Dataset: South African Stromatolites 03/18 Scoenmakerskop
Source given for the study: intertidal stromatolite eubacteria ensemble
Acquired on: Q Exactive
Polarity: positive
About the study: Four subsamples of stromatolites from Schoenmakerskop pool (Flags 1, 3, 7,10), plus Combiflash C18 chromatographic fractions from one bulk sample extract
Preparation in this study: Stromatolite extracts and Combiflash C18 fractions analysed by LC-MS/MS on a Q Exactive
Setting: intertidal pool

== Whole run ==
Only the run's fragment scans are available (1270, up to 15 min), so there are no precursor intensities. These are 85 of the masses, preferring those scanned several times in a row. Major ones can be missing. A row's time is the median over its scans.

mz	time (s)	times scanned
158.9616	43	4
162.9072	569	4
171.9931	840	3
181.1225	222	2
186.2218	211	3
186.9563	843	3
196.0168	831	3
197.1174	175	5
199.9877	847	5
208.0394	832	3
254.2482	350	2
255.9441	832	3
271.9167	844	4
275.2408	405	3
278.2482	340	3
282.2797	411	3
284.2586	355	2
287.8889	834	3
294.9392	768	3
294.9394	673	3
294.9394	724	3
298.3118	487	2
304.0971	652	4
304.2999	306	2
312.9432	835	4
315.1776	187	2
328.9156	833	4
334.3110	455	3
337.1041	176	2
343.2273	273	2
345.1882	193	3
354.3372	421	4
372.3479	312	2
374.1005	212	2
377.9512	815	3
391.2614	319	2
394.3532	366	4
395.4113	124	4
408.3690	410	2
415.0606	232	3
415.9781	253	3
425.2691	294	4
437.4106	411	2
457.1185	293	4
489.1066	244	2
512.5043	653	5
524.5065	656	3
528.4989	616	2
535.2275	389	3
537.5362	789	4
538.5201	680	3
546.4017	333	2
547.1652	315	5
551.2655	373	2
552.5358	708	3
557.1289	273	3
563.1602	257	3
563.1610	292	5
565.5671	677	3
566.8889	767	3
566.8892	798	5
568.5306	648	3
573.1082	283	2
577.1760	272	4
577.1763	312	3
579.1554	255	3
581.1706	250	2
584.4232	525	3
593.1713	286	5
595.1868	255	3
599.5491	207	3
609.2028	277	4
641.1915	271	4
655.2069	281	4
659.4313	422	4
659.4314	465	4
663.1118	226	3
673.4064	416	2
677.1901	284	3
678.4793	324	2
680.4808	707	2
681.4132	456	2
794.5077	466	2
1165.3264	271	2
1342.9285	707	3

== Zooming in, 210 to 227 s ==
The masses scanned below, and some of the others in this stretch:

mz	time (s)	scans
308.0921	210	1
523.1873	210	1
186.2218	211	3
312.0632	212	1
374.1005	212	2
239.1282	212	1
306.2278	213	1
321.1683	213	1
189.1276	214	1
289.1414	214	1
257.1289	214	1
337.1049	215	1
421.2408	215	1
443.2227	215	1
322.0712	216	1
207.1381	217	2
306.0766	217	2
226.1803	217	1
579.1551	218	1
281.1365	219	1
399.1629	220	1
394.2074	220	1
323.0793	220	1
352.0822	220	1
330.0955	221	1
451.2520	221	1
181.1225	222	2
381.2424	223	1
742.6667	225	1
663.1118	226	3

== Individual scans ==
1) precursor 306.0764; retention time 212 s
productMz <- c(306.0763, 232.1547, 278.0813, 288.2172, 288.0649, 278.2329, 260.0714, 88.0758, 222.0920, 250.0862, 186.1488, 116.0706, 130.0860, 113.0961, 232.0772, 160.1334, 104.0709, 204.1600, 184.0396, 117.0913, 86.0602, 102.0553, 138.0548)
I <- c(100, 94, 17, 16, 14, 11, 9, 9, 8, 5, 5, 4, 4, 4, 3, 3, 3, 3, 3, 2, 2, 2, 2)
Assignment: Tentative composition C18H12NO4+.

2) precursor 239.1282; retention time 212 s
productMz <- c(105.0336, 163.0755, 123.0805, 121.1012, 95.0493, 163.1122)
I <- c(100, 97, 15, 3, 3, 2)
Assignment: Likely formula C13H18O4 ([M+H]+, ion C13H19O4+). Likely class: Benzene and substituted derivatives.
Peak formulas, by exact mass:
105.0336 = C7H5O+
123.0805 = C8H11O+
163.0755 = C10H11O2+

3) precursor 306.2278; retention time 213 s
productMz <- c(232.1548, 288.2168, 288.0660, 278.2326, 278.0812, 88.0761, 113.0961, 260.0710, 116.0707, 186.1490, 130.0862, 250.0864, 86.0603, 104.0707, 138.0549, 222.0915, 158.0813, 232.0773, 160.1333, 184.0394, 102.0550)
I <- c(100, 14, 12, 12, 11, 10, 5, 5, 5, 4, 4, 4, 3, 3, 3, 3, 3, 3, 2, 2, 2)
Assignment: Likely formula C15H31NO5 ([M+H]+, ion C15H32NO5+).
Ranked candidates for C15H31NO5 [M+H]+:
16% CCCCOCC(O)CN(C=O)CC(O)COCCCC (in silico)
84% other
Peak formulas, by exact mass:
88.0761 = C4H10NO+
113.0961 = C7H13O+
116.0707 = C5H10NO2+
130.0862 = C6H12NO2+
186.1490 = C10H20NO2+
232.1548 = C11H22NO4+
278.2326 = C14H32NO4+
288.2168 = C15H30NO4+

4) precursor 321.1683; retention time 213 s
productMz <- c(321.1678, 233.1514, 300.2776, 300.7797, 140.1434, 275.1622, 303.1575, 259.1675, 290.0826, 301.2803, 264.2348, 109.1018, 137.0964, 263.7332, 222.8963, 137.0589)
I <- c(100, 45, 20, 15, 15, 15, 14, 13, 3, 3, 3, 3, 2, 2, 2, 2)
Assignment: Tentative composition C16H26NaO5+. A better scan would help confirm this.
Peak formulas, by exact mass:
109.1018 = C8H13+
137.0589 = C8H9O2+
137.0964 = C9H13O+
233.1514 = C13H22NaO2+
259.1675 = C15H24NaO2+
275.1622 = C15H24NaO3+
303.1575 = C16H24NaO4+
321.1678 = C16H26NaO5+ precursor

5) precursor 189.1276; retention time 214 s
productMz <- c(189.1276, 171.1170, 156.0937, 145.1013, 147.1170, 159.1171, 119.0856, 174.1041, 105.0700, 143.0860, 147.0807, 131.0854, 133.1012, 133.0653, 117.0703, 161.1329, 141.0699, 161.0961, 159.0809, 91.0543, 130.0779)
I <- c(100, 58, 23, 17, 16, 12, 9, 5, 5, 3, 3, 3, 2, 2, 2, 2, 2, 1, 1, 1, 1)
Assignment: Ion formula C13H17O+; adduct and structure open.
Peak formulas, by exact mass:
105.0700 = C8H9+
119.0856 = C9H11+
131.0854 = C10H11+
133.1012 = C10H13+
143.0860 = C11H11+
145.1013 = C11H13+
147.0807 = C10H11O+
147.1170 = C11H15+
156.0937 = C12H12+•
159.1171 = C12H15+
171.1170 = C13H15+
189.1276 = C13H17O+ precursor

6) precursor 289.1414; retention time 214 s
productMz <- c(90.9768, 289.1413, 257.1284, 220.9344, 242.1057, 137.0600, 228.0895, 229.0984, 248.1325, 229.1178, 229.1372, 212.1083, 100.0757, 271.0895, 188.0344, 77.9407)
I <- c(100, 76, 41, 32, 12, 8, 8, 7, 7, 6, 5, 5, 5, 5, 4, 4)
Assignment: Ion formula C15H22NaO4+; adduct and structure open. Another ion of the same compound would help confirm this. Much of the strong signal is not assigned to this ion.

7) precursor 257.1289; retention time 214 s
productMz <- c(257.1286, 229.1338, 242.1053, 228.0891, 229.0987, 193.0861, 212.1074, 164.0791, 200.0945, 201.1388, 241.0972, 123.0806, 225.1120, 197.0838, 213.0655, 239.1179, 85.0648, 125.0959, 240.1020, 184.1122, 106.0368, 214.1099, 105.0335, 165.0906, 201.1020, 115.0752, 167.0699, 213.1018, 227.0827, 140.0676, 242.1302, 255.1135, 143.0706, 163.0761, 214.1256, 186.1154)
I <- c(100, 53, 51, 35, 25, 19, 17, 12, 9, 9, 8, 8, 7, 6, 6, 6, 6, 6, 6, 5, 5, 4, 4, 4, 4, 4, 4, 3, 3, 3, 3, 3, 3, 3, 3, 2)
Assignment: Ion formula C15H17N2O2+; adduct and structure open.
Peak formulas, by exact mass:
85.0648 = C5H9O+
105.0335 = C7H5O+
115.0752 = C6H11O2+
123.0806 = C8H11O+
125.0959 = C8H13O+
163.0761 = C10H11O2+
165.0906 = C10H13O2+
184.1122 = C13H14N+
197.0838 = C13H11NO+•
200.0945 = C12H12N2O+•
201.1020 = C12H13N2O+
201.1388 = C13H17N2+
212.1074 = C14H14NO+
213.0655 = C12H9N2O2+
213.1018 = C13H13N2O+
227.0827 = C13H11N2O2+
228.0891 = C13H12N2O2+•
229.1338 = C14H17N2O+
239.1179 = C15H15N2O+
240.1020 = C15H14NO2+
241.0972 = C14H13N2O2+
242.1053 = C14H14N2O2+•
257.1286 = C15H17N2O2+ precursor

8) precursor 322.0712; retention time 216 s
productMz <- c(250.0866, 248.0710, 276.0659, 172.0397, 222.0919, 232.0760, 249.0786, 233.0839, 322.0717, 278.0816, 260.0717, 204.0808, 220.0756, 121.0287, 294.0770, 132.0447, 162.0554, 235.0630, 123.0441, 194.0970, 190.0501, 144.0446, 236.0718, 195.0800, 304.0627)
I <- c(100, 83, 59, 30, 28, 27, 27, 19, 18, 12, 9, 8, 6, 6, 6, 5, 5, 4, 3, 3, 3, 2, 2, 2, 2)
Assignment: Likely formula C18H11NO5 ([M+H]+, ion C18H12NO5+).
Peak formulas, by exact mass:
121.0287 = C7H5O2+
132.0447 = C8H6NO+
172.0397 = C10H6NO2+
204.0808 = C15H10N+
220.0756 = C15H10NO+
222.0919 = C15H12NO+
232.0760 = C16H10NO+
233.0839 = C16H11NO+•
248.0710 = C16H10NO2+
249.0786 = C16H11NO2+•
250.0866 = C16H12NO2+
260.0717 = C17H10NO2+
276.0659 = C17H10NO3+
278.0816 = C17H12NO3+
294.0770 = C17H12NO4+
322.0717 = C18H12NO5+ precursor

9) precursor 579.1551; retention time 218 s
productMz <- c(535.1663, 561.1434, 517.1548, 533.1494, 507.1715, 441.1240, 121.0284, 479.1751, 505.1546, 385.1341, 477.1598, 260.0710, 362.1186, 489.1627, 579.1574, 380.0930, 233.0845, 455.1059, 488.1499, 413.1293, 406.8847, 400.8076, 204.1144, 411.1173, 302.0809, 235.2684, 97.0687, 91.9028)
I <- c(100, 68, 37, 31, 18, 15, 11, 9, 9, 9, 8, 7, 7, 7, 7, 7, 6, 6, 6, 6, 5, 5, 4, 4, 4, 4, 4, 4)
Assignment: Likely formula C36H22N2O6 ([M+H]+, ion C36H23N2O6+).
Peak formulas, by exact mass:
121.0284 = C7H5O2+
260.0710 = C17H10NO2+
302.0809 = C19H12NO3+
362.1186 = C25H16NO2+
380.0930 = C24H14NO4+
385.1341 = C27H17N2O+
413.1293 = C28H17N2O2+
441.1240 = C29H17N2O3+
477.1598 = C33H21N2O2+
479.1751 = C33H23N2O2+
505.1546 = C34H21N2O3+
507.1715 = C34H23N2O3+
517.1548 = C35H21N2O3+
533.1494 = C35H21N2O4+
535.1663 = C35H23N2O4+
561.1434 = C36H21N2O5+
579.1574 = C36H23N2O6+ precursor

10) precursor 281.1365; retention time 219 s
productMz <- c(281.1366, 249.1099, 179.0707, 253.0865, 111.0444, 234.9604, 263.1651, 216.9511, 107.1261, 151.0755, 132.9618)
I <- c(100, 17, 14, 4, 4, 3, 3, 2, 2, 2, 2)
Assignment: Neutral losses: CH4O to 249.1099. Low-mass fragments fit 111.0444 C6H7O2+.

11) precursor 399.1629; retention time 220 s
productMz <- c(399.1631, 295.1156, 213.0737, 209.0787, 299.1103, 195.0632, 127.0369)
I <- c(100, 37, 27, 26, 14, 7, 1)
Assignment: Likely formula C17H28O9 ([M+Na]+, ion C17H28NaO9+). Likely class: Carboxylic acids and derivatives.
Ranked candidates for C17H28O9 [M+Na]+:
20% COC(=O)CC(C)OC(=O)CC(C)OC(=O)CC(C)OC(=O)CC(C)O (in silico)
80% other
Peak formulas, by exact mass:
127.0369 = C4H8NaO3+
195.0632 = C8H12NaO4+
209.0787 = C9H14NaO4+
213.0737 = C8H14NaO5+
295.1156 = C13H20NaO6+
299.1103 = C12H20NaO7+
399.1631 = C17H28NaO9+ precursor

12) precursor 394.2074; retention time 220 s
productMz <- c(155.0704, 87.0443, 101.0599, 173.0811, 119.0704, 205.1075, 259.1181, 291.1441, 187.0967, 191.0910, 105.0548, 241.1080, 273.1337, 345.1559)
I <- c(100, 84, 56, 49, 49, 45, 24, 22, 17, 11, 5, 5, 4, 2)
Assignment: Elutes with scan 11, and together they fit one molecule, C17H28O9, as [M+Na]+ there and [M+NH4]+ here. That would make the ion C17H32NO9+.
Ranked candidates for C17H28O9 [M+NH4]+:
18% COC(=O)CC(C)OC(=O)CC(C)OC(=O)CC(C)OC(=O)CC(C)O (in silico)
82% other
Peak formulas, by exact mass:
87.0443 = C4H7O2+
101.0599 = C5H9O2+
105.0548 = C4H9O3+
119.0704 = C5H11O3+
155.0704 = C8H11O3+
173.0811 = C8H13O4+
187.0967 = C9H15O4+
191.0910 = C8H15O5+
205.1075 = C9H17O5+
259.1181 = C12H19O6+
273.1337 = C13H21O6+
291.1441 = C13H23O7+

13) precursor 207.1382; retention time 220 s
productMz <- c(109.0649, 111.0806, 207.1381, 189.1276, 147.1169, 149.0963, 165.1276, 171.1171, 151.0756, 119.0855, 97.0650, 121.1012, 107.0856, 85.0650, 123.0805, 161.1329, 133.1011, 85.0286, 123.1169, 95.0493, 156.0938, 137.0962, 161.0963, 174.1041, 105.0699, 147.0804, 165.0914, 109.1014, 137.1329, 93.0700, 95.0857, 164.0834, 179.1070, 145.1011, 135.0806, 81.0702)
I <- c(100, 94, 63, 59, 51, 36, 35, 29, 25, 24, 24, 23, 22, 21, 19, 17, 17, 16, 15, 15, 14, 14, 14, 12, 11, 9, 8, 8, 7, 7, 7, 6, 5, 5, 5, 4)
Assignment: Ion formula C13H19O2+; adduct and structure open.
Peak formulas, by exact mass:
81.0702 = C6H9+
85.0286 = C4H5O2+
85.0650 = C5H9O+
93.0700 = C7H9+
95.0493 = C6H7O+
95.0857 = C7H11+
97.0650 = C6H9O+
105.0699 = C8H9+
107.0856 = C8H11+
109.0649 = C7H9O+
109.1014 = C8H13+
111.0806 = C7H11O+
119.0855 = C9H11+
121.1012 = C9H13+
123.0805 = C8H11O+
123.1169 = C9H15+
133.1011 = C10H13+
135.0806 = C9H11O+
137.0962 = C9H13O+
137.1329 = C10H17+
145.1011 = C11H13+
147.0804 = C10H11O+
147.1169 = C11H15+
149.0963 = C10H13O+
151.0756 = C9H11O2+
156.0938 = C12H12+•
161.0963 = C11H13O+
161.1329 = C12H17+
165.0914 = C10H13O2+
165.1276 = C11H17O+
171.1171 = C13H15+
174.1041 = C12H14O+•
179.1070 = C11H15O2+
189.1276 = C13H17O+
207.1381 = C13H19O2+ precursor

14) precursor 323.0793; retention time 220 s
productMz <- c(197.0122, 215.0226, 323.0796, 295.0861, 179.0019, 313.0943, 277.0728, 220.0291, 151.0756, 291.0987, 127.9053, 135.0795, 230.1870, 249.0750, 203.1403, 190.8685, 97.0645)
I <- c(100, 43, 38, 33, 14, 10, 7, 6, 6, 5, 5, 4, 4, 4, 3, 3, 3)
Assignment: Likely metal adduct ion.

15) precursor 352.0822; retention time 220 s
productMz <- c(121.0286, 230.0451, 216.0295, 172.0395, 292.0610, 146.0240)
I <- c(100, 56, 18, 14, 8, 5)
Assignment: Ion formula C19H14NO6+; adduct and structure open.
Peak formulas, by exact mass:
121.0286 = C7H5O2+
172.0395 = C10H6NO2+
216.0295 = C11H6NO4+
230.0451 = C12H8NO4+
292.0610 = C17H10NO4+

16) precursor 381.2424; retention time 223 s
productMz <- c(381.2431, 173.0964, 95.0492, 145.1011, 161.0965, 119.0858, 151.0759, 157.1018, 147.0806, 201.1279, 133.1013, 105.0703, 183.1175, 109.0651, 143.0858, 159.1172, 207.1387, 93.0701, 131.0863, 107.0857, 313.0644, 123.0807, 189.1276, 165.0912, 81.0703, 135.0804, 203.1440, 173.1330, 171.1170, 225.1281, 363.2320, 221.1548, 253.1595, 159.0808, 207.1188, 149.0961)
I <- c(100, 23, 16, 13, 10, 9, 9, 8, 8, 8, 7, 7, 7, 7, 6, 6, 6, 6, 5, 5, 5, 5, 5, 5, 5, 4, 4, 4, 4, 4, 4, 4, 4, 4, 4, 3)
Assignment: Ion formula C25H33O3+; adduct and structure open.
Peak formulas, by exact mass:
81.0703 = C6H9+
93.0701 = C7H9+
95.0492 = C6H7O+
105.0703 = C8H9+
107.0857 = C8H11+
109.0651 = C7H9O+
119.0858 = C9H11+
123.0807 = C8H11O+
131.0863 = C10H11+
133.1013 = C10H13+
135.0804 = C9H11O+
143.0858 = C11H11+
145.1011 = C11H13+
147.0806 = C10H11O+
149.0961 = C10H13O+
151.0759 = C9H11O2+
157.1018 = C12H13+
159.0808 = C11H11O+
159.1172 = C12H15+
161.0965 = C11H13O+
165.0912 = C10H13O2+
171.1170 = C13H15+
173.0964 = C12H13O+
173.1330 = C13H17+
183.1175 = C14H15+
189.1276 = C13H17O+
201.1279 = C14H17O+
203.1440 = C14H19O+
207.1387 = C13H19O2+
221.1548 = C14H21O2+
225.1281 = C16H17O+
253.1595 = C18H21O+
363.2320 = C25H31O2+
381.2431 = C25H33O3+ precursor

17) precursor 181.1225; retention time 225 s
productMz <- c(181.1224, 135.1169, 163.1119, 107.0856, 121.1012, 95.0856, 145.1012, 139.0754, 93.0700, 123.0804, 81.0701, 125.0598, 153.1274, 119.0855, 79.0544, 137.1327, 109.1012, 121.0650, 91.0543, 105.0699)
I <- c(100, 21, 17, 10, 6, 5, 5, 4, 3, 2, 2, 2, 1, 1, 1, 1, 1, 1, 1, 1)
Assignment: C11H16O2, seen as [M+H]+. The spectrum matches Dihydroactinidiolide, CC1(C)CCCC2(C)OC(=O)C=C12 (MSI level 2).
Peak formulas, by exact mass:
81.0701 = C6H9+
93.0700 = C7H9+
95.0856 = C7H11+
107.0856 = C8H11+
109.1012 = C8H13+
119.0855 = C9H11+
121.1012 = C9H13+
123.0804 = C8H11O+
125.0598 = C7H9O2+
135.1169 = C10H15+
137.1327 = C10H17+
139.0754 = C8H11O2+
145.1012 = C11H13+
153.1274 = C10H17O+
163.1119 = C11H15O+
181.1224 = C11H17O2+ precursor

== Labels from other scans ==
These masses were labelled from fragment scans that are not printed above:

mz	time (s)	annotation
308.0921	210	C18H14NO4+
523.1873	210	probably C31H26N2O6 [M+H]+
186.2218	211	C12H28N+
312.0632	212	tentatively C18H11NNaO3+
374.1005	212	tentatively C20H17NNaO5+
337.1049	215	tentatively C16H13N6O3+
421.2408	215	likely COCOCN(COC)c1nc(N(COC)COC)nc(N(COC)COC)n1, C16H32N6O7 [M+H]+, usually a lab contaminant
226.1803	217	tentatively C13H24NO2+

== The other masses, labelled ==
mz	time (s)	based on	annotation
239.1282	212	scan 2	probably C13H18O4 [M+H]+
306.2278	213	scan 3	probably C15H31NO5 [M+H]+
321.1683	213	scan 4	tentatively C16H26NaO5+
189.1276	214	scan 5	C13H17O+
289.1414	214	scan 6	probably C15H22NaO4+ (the spectrum may be mixed)
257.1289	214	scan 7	C15H17N2O2+
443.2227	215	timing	probably [M+Na]+ of the molecule that gives 421.2408 (likely COCOCN(COC)c1nc(N(COC)COC)nc(N(COC)COC)n1), usually a lab contaminant
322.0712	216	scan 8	probably C18H11NO5 [M+H]+
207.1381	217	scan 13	C13H19O2+
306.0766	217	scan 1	tentatively C18H12NO4+
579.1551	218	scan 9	probably C36H22N2O6 [M+H]+
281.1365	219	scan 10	no label
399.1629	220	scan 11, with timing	probably [M+Na]+ of the molecule that gives 394.2074 (C17H28O9)
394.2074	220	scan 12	probably C17H28O9 [M+NH4]+
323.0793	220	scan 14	probably a metal adduct ion
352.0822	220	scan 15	C19H14NO6+
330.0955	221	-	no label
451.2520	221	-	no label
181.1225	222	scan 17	putatively Dihydroactinidiolide, C11H16O2 [M+H]+
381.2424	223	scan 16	C25H33O3+
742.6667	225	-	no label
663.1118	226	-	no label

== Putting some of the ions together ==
- At 215 s, 2 masses probably come from one molecule, likely COCOCN(COC)c1nc(N(COC)COC)nc(N(COC)COC)n1 (C16H32N6O7), usually a lab contaminant: 421.2408 [M+H]+ and 443.2227 [M+Na]+.
- At 220 s, 2 masses probably come from one molecule, C17H28O9: 394.2074 [M+NH4]+ and 399.1629 [M+Na]+.